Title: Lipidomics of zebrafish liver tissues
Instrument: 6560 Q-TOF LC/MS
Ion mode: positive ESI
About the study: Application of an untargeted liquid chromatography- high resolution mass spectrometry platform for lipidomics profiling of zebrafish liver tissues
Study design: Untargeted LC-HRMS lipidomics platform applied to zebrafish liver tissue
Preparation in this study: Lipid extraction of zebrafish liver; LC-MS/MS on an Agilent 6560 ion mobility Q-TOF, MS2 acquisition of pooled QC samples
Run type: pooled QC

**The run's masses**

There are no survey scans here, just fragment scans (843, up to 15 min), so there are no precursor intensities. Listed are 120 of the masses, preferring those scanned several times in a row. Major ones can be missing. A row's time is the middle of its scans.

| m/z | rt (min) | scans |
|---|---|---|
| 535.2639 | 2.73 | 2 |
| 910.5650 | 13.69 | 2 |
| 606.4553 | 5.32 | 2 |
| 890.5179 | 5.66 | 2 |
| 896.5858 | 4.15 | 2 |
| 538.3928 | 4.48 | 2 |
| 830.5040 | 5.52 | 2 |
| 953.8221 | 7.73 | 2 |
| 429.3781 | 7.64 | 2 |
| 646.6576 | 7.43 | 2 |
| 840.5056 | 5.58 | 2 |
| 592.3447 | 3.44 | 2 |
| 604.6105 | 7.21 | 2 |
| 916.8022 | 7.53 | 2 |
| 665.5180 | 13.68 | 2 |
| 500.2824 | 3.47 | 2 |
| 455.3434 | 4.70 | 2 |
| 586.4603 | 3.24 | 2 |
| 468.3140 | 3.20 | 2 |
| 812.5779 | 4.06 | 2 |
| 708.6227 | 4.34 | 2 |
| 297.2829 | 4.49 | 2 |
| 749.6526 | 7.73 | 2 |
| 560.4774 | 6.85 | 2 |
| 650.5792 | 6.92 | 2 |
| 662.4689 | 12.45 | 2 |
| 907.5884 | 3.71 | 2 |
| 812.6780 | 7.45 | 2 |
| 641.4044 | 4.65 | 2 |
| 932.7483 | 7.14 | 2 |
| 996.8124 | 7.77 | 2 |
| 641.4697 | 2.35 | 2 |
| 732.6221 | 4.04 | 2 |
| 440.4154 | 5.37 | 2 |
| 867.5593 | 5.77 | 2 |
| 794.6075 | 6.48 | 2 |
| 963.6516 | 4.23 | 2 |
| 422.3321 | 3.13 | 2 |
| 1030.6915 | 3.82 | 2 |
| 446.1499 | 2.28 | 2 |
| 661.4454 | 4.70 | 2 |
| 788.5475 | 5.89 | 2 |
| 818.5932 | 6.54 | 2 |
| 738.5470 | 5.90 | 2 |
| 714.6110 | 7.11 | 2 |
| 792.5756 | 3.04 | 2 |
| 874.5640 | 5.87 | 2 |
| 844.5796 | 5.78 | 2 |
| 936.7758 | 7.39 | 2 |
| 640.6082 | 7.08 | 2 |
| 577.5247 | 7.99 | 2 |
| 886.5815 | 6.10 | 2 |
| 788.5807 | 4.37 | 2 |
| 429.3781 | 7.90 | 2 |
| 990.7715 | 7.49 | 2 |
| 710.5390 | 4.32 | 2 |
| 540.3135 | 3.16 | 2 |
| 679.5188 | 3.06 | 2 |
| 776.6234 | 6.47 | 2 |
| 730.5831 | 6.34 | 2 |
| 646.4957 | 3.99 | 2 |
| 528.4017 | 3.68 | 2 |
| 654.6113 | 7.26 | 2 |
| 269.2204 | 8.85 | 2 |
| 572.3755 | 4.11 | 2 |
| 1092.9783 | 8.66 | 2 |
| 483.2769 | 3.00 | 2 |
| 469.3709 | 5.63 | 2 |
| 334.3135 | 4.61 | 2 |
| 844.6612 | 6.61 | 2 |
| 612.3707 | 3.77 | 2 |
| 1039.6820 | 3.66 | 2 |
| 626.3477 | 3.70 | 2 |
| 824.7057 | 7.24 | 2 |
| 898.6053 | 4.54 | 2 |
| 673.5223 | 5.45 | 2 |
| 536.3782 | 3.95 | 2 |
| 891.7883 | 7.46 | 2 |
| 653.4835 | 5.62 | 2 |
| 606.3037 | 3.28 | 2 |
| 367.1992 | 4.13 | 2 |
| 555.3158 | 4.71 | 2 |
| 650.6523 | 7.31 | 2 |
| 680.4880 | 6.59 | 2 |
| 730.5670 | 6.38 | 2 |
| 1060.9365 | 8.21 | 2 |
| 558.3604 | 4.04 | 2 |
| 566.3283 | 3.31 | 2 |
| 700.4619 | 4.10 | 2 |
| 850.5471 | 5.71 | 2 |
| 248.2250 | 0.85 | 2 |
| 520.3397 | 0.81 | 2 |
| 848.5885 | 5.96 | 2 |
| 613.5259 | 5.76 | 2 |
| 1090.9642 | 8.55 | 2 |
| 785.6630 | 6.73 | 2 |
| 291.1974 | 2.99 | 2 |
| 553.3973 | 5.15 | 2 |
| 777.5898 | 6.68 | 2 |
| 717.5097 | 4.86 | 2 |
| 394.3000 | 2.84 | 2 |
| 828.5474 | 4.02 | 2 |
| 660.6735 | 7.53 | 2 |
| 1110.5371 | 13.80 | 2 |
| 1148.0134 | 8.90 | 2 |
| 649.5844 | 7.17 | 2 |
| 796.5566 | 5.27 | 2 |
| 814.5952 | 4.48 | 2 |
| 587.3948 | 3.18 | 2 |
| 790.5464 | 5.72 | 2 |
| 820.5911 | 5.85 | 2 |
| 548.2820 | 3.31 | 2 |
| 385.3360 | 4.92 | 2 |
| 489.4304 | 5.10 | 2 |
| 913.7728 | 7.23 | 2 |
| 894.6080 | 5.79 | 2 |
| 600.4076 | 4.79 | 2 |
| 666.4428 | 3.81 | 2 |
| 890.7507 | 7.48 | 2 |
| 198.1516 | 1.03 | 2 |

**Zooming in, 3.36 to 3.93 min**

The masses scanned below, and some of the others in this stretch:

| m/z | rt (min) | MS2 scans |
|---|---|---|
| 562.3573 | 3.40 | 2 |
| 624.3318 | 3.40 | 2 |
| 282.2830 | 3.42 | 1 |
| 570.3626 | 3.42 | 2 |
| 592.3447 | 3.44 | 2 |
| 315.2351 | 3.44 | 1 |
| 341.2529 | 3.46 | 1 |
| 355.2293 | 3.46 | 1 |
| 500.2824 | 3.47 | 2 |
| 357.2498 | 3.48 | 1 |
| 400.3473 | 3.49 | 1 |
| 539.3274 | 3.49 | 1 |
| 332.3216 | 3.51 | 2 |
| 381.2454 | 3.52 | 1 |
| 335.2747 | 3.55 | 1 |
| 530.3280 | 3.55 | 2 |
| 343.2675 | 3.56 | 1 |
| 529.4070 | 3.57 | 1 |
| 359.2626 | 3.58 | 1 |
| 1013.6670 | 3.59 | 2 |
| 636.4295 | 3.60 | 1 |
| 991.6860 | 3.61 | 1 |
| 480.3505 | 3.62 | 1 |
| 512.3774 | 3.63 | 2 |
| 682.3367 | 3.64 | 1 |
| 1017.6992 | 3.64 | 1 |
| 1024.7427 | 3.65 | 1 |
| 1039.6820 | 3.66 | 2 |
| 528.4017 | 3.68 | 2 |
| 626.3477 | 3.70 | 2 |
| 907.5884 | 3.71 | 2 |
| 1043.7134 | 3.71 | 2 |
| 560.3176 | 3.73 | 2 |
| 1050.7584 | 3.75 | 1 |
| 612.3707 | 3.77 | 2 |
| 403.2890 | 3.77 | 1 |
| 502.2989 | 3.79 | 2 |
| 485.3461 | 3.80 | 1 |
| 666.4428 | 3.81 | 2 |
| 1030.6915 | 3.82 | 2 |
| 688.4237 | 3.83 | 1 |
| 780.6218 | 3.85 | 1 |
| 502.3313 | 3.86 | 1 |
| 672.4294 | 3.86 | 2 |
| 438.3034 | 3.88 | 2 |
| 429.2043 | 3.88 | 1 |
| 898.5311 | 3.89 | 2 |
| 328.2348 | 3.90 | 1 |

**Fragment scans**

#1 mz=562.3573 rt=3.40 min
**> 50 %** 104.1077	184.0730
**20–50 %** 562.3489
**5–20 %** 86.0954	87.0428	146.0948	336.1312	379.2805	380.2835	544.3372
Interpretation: Likely the lipid PC 20:2 (C28H52NO8P, [M+H]+). Confidence 0.80.
Fragment ions: 562.3489 = C28H53NO8P+ precursor | 544.3372 = C28H51NO7P+ loss of H2O | 184.0730 = C5H15NO4P+ | 104.1077 = C5H14NO+ | 86.0954 = C5H12N+

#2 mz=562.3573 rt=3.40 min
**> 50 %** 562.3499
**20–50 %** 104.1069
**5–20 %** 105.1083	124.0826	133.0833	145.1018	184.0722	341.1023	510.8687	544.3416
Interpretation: A weak lead: PC 20:2, C28H52NO8P, [M+H]+. A better scan would help confirm this. Confidence 0.68.
Fragment ions: 562.3499 = C28H53NO8P+ precursor | 544.3416 = C28H51NO7P+ loss of H2O | 184.0722 = C5H15NO4P+ | 145.1018 = C11H13+ | 104.1069 = C5H14NO+

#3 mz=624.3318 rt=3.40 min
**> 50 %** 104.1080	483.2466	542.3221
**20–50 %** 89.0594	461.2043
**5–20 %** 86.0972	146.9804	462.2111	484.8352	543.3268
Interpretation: Small ions: 89.0594 C4H9O2+, 86.0972 C5H12N+. Commonly read as 89.0594 (polyethylene glycol unit), though other structures fit. No confident formula. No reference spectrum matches.

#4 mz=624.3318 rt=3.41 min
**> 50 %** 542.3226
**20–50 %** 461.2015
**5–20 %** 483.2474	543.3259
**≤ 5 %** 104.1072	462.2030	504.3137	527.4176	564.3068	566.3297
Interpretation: A weak lead: PC 22:4;O, C30H52NO9P, [M+Na]+. Confidence 0.61.

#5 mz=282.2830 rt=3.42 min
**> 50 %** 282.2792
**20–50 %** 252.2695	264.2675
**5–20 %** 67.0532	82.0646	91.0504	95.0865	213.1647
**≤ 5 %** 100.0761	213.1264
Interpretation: The ion is C18H36NO+. Confidence 0.98. Likely class: Organonitrogen compounds.
Fragment ions: 282.2792 = C18H36NO+ precursor | 264.2675 = C18H34N+ loss of H2O | 252.2695 = C17H34N+ loss of CH2O | 100.0761 = C5H10NO+ | 82.0646 = C5H8N+ | 67.0532 = C5H7+

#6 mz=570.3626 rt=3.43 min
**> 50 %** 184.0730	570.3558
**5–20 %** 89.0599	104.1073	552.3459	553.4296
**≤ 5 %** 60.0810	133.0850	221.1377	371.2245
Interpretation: Level 3: LPC 22:5 | C30H52NO7P | [M+H]+.
Fragment ions: 570.3558 = C30H53NO7P+ precursor | 552.3459 = C30H51NO6P+ loss of H2O | 184.0730 = C5H15NO4P+ | 104.1073 = C5H14NO+ | 60.0810 = C3H10N+

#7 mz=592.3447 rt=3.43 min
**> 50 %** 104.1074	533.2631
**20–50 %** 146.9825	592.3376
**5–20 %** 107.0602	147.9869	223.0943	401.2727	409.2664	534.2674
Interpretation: Comes out with scan 6, and together they fit one molecule, C30H52NO7P, as [M+H]+ there and [M+Na]+ here. A weak lead: LPC 22:5, C30H52NO7P, [M+Na]+. Confidence 0.55.
Fragment ions: 592.3376 = C30H52NNaO7P+ precursor | 533.2631 = C27H43NaO7P+ loss of C3H9N | 223.0943 = C10H16NaO4+ | 146.9825 = C2H5NaO4P+ | 104.1074 = C5H14NO+

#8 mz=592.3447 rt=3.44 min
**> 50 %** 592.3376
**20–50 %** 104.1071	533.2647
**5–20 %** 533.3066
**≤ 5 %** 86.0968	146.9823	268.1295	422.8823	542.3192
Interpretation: Appears at about the same time as scan 6, and the two masses fit one molecule, C30H52NO7P, as [M+H]+ there and [M+Na]+ here. A weak lead: LPC 22:5, C30H52NO7P, [M+Na]+. Confidence 0.57.
Fragment ions: 592.3376 = C30H52NNaO7P+ precursor | 542.3192 = C26H50NNaO7P+ loss of C4H2 | 533.2647 = C27H43NaO7P+ loss of C3H9N | 146.9823 = C2H5NaO4P+ | 104.1071 = C5H14NO+ | 86.0968 = C5H12N+

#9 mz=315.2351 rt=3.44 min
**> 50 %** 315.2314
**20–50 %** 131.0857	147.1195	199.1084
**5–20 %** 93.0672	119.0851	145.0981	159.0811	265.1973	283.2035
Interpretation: The ion is C21H31O2+.

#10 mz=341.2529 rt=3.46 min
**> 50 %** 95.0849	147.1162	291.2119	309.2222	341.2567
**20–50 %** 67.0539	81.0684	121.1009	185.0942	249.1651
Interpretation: Mass differences fit CH4O to 309.2222. Small ions: 121.1009 C9H13+, 95.0849 C7H11+, 67.0539 C5H7+. No confident formula. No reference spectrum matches.

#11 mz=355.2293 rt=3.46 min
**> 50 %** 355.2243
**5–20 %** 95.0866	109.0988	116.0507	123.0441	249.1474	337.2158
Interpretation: Best ion formula, uncertain: C23H31O3+. Confidence 0.81.
Possible structures for C23H30O3 [M+H]+ (probability): 20% CC(=O)Oc1ccc2c(c1)C=CC(C)(CCC=C(C)CCC=C(C)C)O2 | 80% other
Fragment ions: 355.2243 = C23H31O3+ precursor | 337.2158 = C23H29O2+ loss of H2O | 249.1474 = C15H21O3+ | 123.0441 = C7H7O2+

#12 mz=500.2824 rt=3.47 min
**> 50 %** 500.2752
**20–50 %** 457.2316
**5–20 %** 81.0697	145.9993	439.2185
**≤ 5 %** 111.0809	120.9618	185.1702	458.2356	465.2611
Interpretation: Likely the lipid LPE 18:2 (C23H44NO7P, [M+Na]+). Confidence 0.90.
Fragment ions: 500.2752 = C23H44NNaO7P+ precursor | 457.2316 = C21H39NaO7P+ loss of C2H5N | 145.9993 = C4H5NO3P+ | 111.0809 = C7H11O+ | 81.0697 = C6H9+

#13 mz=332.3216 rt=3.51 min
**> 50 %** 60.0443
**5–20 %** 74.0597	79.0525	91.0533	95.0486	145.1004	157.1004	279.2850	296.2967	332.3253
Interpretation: Mass differences fit 2 H2O to 296.2967. Small ions: 74.0597 C3H8NO+, 60.0443 C2H6NO+. No confident formula. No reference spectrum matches.

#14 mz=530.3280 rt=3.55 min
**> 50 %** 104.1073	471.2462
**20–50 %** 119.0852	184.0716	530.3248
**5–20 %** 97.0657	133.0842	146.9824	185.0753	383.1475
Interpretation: Likely the lipid LPC 17:1 (C25H50NO7P, [M+Na]+). Confidence 0.76.
Fragment ions: 530.3248 = C25H50NNaO7P+ precursor | 471.2462 = C22H41NaO7P+ loss of C3H9N | 146.9824 = C2H5NaO4P+ | 119.0852 = C9H11+ | 104.1073 = C5H14NO+ | 97.0657 = C6H9O+

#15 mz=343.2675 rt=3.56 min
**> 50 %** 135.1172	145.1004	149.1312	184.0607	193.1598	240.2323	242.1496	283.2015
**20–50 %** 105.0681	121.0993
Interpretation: Small ions: 135.1172 C10H15+. No confident formula. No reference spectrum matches.

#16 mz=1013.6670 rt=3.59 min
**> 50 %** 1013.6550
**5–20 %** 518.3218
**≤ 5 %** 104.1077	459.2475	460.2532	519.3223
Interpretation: The ion is C48H100N2NaO14P2+. Confidence 0.99. Likely class: Glycerophospholipids.
Fragment ions: 1013.6550 = C48H100N2NaO14P2+ precursor | 104.1077 = C5H14NO+

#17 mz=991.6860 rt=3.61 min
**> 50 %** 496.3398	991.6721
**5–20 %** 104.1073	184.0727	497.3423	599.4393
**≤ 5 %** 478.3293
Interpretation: The ion is C48H101N2O14P2+. Confidence 0.99. Likely class: Glycerophospholipids.
Fragment ions: 991.6721 = C48H101N2O14P2+ precursor | 184.0727 = C5H15NO4P+ | 104.1073 = C5H14NO+

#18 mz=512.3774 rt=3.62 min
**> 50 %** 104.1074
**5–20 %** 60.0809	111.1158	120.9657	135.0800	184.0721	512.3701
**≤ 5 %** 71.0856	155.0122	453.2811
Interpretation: Likely formula C25H54NO7P ([M+H]+, ion C25H55NO7P+). Confidence 0.89.
Fragment ions: 512.3701 = C25H55NO7P+ precursor | 184.0721 = C5H15NO4P+ | 135.0800 = C9H11O+ | 111.1158 = C8H15+ | 104.1074 = C5H14NO+ | 60.0809 = C3H10N+

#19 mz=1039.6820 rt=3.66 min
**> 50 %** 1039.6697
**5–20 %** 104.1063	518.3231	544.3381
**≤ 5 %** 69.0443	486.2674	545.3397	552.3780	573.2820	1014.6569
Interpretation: Best ion formula, uncertain: C52H101N2O14P2+. Another ion of the same compound would help confirm this. Confidence 0.79.
Fragment ions: 1039.6697 = C52H101N2O14P2+ precursor | 104.1063 = C5H14NO+ | 69.0443 = C3H5N2+

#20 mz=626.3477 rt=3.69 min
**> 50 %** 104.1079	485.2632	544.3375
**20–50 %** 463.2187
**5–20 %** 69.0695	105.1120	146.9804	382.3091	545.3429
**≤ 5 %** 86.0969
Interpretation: Small ions: 104.1079 C5H14NO+, 69.0695 C5H9+. Commonly read as 104.1079 (choline), though other structures fit. No confident formula. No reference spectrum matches.

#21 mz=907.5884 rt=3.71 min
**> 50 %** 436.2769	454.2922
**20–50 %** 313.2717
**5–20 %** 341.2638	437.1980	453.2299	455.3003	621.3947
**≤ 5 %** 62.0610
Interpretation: Likely the lipid PE O-16:0 (C21H44NO7P, [2M+H]+). Another ion of the same compound would help confirm this. Confidence 0.79.
Fragment ions: 313.2717 = C19H37O3+ | 62.0610 = C2H8NO+

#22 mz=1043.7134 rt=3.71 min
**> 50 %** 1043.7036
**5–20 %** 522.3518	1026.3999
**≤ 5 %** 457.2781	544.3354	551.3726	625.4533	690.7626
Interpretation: The ion is C52H105N2O14P2+. A better scan would help confirm this.

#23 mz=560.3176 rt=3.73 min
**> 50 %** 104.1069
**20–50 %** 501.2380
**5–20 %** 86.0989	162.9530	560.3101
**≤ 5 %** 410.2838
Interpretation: Likely the lipid LPC 18:1 (C26H52NO7P, [M+K]+). Confidence 0.88.
Fragment ions: 560.3101 = C26H52KNO7P+ precursor | 501.2380 = C23H43KO7P+ loss of C3H9N | 104.1069 = C5H14NO+

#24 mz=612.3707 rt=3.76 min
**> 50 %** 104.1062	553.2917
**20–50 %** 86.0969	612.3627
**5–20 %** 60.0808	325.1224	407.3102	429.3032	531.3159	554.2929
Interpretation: Likely the lipid PC 22:2 (C30H56NO8P, [M+Na]+). Confidence 0.84.
Fragment ions: 612.3627 = C30H56NNaO8P+ precursor | 553.2917 = C27H47NaO8P+ loss of C3H9N | 407.3102 = C23H44NaO4+ | 104.1062 = C5H14NO+ | 86.0969 = C5H12N+ | 60.0808 = C3H10N+

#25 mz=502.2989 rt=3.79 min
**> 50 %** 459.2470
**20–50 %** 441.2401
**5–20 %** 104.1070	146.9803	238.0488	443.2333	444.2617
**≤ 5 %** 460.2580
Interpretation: Likely formula C23H46NO7P ([M+Na]+, ion C23H46NNaO7P+). Confidence 0.93.
Fragment ions: 459.2470 = C21H41NaO7P+ loss of C2H5N | 441.2401 = C21H39NaO6P+ loss of C2H7NO | 104.1070 = C5H14NO+

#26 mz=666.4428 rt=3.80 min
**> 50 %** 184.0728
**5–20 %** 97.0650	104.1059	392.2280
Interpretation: Best ion formula, uncertain: C33H65NO10P+. Confidence 0.67.
Fragment ions: 184.0728 = C5H15NO4P+ | 104.1059 = C5H14NO+ | 97.0650 = C6H9O+

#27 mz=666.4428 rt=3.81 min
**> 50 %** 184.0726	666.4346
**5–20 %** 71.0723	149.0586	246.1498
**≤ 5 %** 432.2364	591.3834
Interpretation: Likely formula C33H64NO10P ([M+H]+, ion C33H65NO10P+). Confidence 0.79. Likely class: Glycerophospholipids. A better scan would help confirm this.
Fragment ions: 666.4346 = C33H65NO10P+ precursor | 432.2364 = C17H39NO9P+ | 246.1498 = C15H20NO2+ | 184.0726 = C5H15NO4P+ | 149.0586 = C9H9O2+

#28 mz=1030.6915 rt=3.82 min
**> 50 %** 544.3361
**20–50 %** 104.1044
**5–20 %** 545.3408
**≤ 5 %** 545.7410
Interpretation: Best ion formula, uncertain: C48H103N3NaO14P2+. Another ion of the same compound would help confirm this. Much of the strong signal is not assigned to this ion.

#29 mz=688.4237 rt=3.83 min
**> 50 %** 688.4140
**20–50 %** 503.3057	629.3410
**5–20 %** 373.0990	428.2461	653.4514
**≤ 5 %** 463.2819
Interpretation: Comes out with scan 27, and the two masses fit one molecule, C33H64NO10P, as [M+H]+ there and [M+Na]+ here. Likely the lipid PC 25:1;O2 (C33H64NO10P, [M+Na]+).

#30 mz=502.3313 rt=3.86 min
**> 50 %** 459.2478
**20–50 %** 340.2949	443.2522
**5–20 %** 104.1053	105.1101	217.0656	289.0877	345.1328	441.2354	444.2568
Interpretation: The ion is C24H50NNaO6P+. A better scan would help confirm this. Much of the strong signal is not assigned to this ion.

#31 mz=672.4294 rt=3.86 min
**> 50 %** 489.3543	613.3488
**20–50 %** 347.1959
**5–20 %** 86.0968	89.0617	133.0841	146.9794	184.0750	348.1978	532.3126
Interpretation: Best ion formula, uncertain: C33H64NNaO9P+. Confidence 0.65.
Fragment ions: 613.3488 = C30H55NaO9P+ loss of C3H9N | 184.0750 = C12H10NO+ | 146.9794 = C3HNO6+• | 86.0968 = C5H12N+

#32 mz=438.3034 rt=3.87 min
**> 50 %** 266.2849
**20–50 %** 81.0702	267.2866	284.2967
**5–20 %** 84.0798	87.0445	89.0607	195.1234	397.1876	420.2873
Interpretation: Likely formula C21H44NO6P ([M+H]+, ion C21H45NO6P+). Confidence 0.92. Likely class: Glycerophospholipids.
Possible structures for C21H44NO6P [M+H]+ (probability): 9% CCCCCCCCCCCCCC=CCC(N)COP(=O)(O)OCC(O)CO (in silico) | 3% CCCCCCCCCCCCCCC=CNCCOP(=O)(O)OCC(O)CO (in silico) | 88% other
Fragment ions: 420.2873 = C21H43NO5P+ loss of H2O | 266.2849 = C18H36N+ | 87.0445 = C4H7O2+ | 84.0798 = C5H10N+ | 81.0702 = C6H9+

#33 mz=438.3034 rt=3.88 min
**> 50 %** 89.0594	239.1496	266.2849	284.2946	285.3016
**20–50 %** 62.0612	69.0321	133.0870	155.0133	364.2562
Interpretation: The ion is C21H45NO6P+. A better scan would help confirm this.

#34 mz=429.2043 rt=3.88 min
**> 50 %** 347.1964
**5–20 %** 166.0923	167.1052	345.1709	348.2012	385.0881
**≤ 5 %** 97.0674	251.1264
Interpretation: No confident formula. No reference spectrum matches.

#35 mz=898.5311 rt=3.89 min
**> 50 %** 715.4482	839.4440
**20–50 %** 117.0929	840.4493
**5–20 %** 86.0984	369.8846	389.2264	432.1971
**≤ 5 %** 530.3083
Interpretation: Likely formula C48H78NO11P ([M+Na]+, ion C48H78NNaO11P+). Confidence 0.86.
Fragment ions: 839.4440 = C45H69NaO11P+ loss of C3H9N | 389.2264 = C30H29+

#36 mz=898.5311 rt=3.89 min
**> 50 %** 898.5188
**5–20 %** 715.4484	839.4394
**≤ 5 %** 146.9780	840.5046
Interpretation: Best ion formula, uncertain: C48H78NNaO11P+. A better scan would help confirm this.

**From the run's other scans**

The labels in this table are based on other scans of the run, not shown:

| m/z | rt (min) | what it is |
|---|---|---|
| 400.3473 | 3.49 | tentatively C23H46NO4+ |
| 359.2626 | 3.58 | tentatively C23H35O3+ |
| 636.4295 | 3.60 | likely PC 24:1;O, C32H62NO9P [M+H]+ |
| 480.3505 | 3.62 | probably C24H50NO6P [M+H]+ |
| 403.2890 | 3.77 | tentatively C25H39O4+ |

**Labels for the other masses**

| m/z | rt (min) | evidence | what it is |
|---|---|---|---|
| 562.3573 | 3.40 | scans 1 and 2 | likely PC 20:2, C28H52NO8P [M+H]+ |
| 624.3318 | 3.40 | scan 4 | tentatively PC 22:4;O, C30H52NO9P [M+Na]+ |
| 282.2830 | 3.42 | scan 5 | C18H36NO+ |
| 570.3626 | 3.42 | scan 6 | LPC 22:5, C30H52NO7P [M+H]+ |
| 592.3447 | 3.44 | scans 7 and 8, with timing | probably [M+Na]+ of the molecule that gives 570.3626 (LPC 22:5) |
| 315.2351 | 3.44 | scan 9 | probably C21H31O2+ |
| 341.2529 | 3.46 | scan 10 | unknown |
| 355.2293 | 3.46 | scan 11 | tentatively C23H31O3+ |
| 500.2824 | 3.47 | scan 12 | likely LPE 18:2, C23H44NO7P [M+Na]+ |
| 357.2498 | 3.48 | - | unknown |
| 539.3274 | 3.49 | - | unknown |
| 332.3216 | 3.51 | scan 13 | unknown |
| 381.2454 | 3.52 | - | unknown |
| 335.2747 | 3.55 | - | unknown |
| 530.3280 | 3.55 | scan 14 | likely LPC 17:1, C25H50NO7P [M+Na]+ |
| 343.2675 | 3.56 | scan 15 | unknown |
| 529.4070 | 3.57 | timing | probably [M+NH4]+ of the molecule that gives 512.3774 (C25H54NO7P) |
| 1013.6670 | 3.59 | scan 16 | C48H100N2NaO14P2+ |
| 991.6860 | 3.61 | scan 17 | C48H101N2O14P2+ |
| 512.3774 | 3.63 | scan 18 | probably C25H54NO7P [M+H]+ |
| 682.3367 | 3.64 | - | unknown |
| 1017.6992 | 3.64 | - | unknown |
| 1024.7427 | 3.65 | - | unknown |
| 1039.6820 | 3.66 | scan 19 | tentatively C52H101N2O14P2+ |
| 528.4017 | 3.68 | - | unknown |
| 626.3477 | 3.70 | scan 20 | unknown |
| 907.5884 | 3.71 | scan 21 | likely PE O-16:0, C21H44NO7P [2M+H]+ |
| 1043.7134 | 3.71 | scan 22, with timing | probably [2M+H]+ of the molecule that gives 560.3176 (likely LPC 18:1) |
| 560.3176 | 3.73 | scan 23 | likely LPC 18:1, C26H52NO7P [M+K]+ |
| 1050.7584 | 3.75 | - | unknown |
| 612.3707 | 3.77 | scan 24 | likely PC 22:2, C30H56NO8P [M+Na]+ |
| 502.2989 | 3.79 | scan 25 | probably C23H46NO7P [M+Na]+ |
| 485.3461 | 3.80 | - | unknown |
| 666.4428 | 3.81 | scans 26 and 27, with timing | probably [M+H]+ of the molecule that gives 688.4237 (likely PC 25:1;O2) |
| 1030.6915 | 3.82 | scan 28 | tentatively C48H103N3NaO14P2+ (the spectrum may be mixed) |
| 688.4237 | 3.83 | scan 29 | likely PC 25:1;O2, C33H64NO10P [M+Na]+ |
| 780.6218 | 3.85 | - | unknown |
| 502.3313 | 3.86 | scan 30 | probably C24H50NNaO6P+ (the spectrum may be mixed) |
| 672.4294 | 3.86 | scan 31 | tentatively C33H64NNaO9P+ |
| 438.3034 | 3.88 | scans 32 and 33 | probably C21H44NO6P [M+H]+ |
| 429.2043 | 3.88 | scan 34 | unknown |
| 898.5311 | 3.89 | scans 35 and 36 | probably C48H78NO11P [M+Na]+ |
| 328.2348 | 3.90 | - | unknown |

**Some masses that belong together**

- At 3.42 min, 2 masses probably come from one molecule, LPC 22:5 (C30H52NO7P): 570.3626 [M+H]+ and 592.3447 [M+Na]+.
- At 3.63 min, 2 masses probably come from one molecule, C25H54NO7P: 512.3774 [M+H]+ and 529.4070 [M+NH4]+.
- At 3.73 min, 2 masses probably come from one molecule, likely LPC 18:1 (C26H52NO7P): 560.3176 [M+K]+ and 1043.7134 [2M+H]+.
- At 3.83 min, 2 masses probably come from one molecule, likely PC 25:1;O2 (C33H64NO10P): 688.4237 [M+Na]+ and 666.4428 [M+H]+.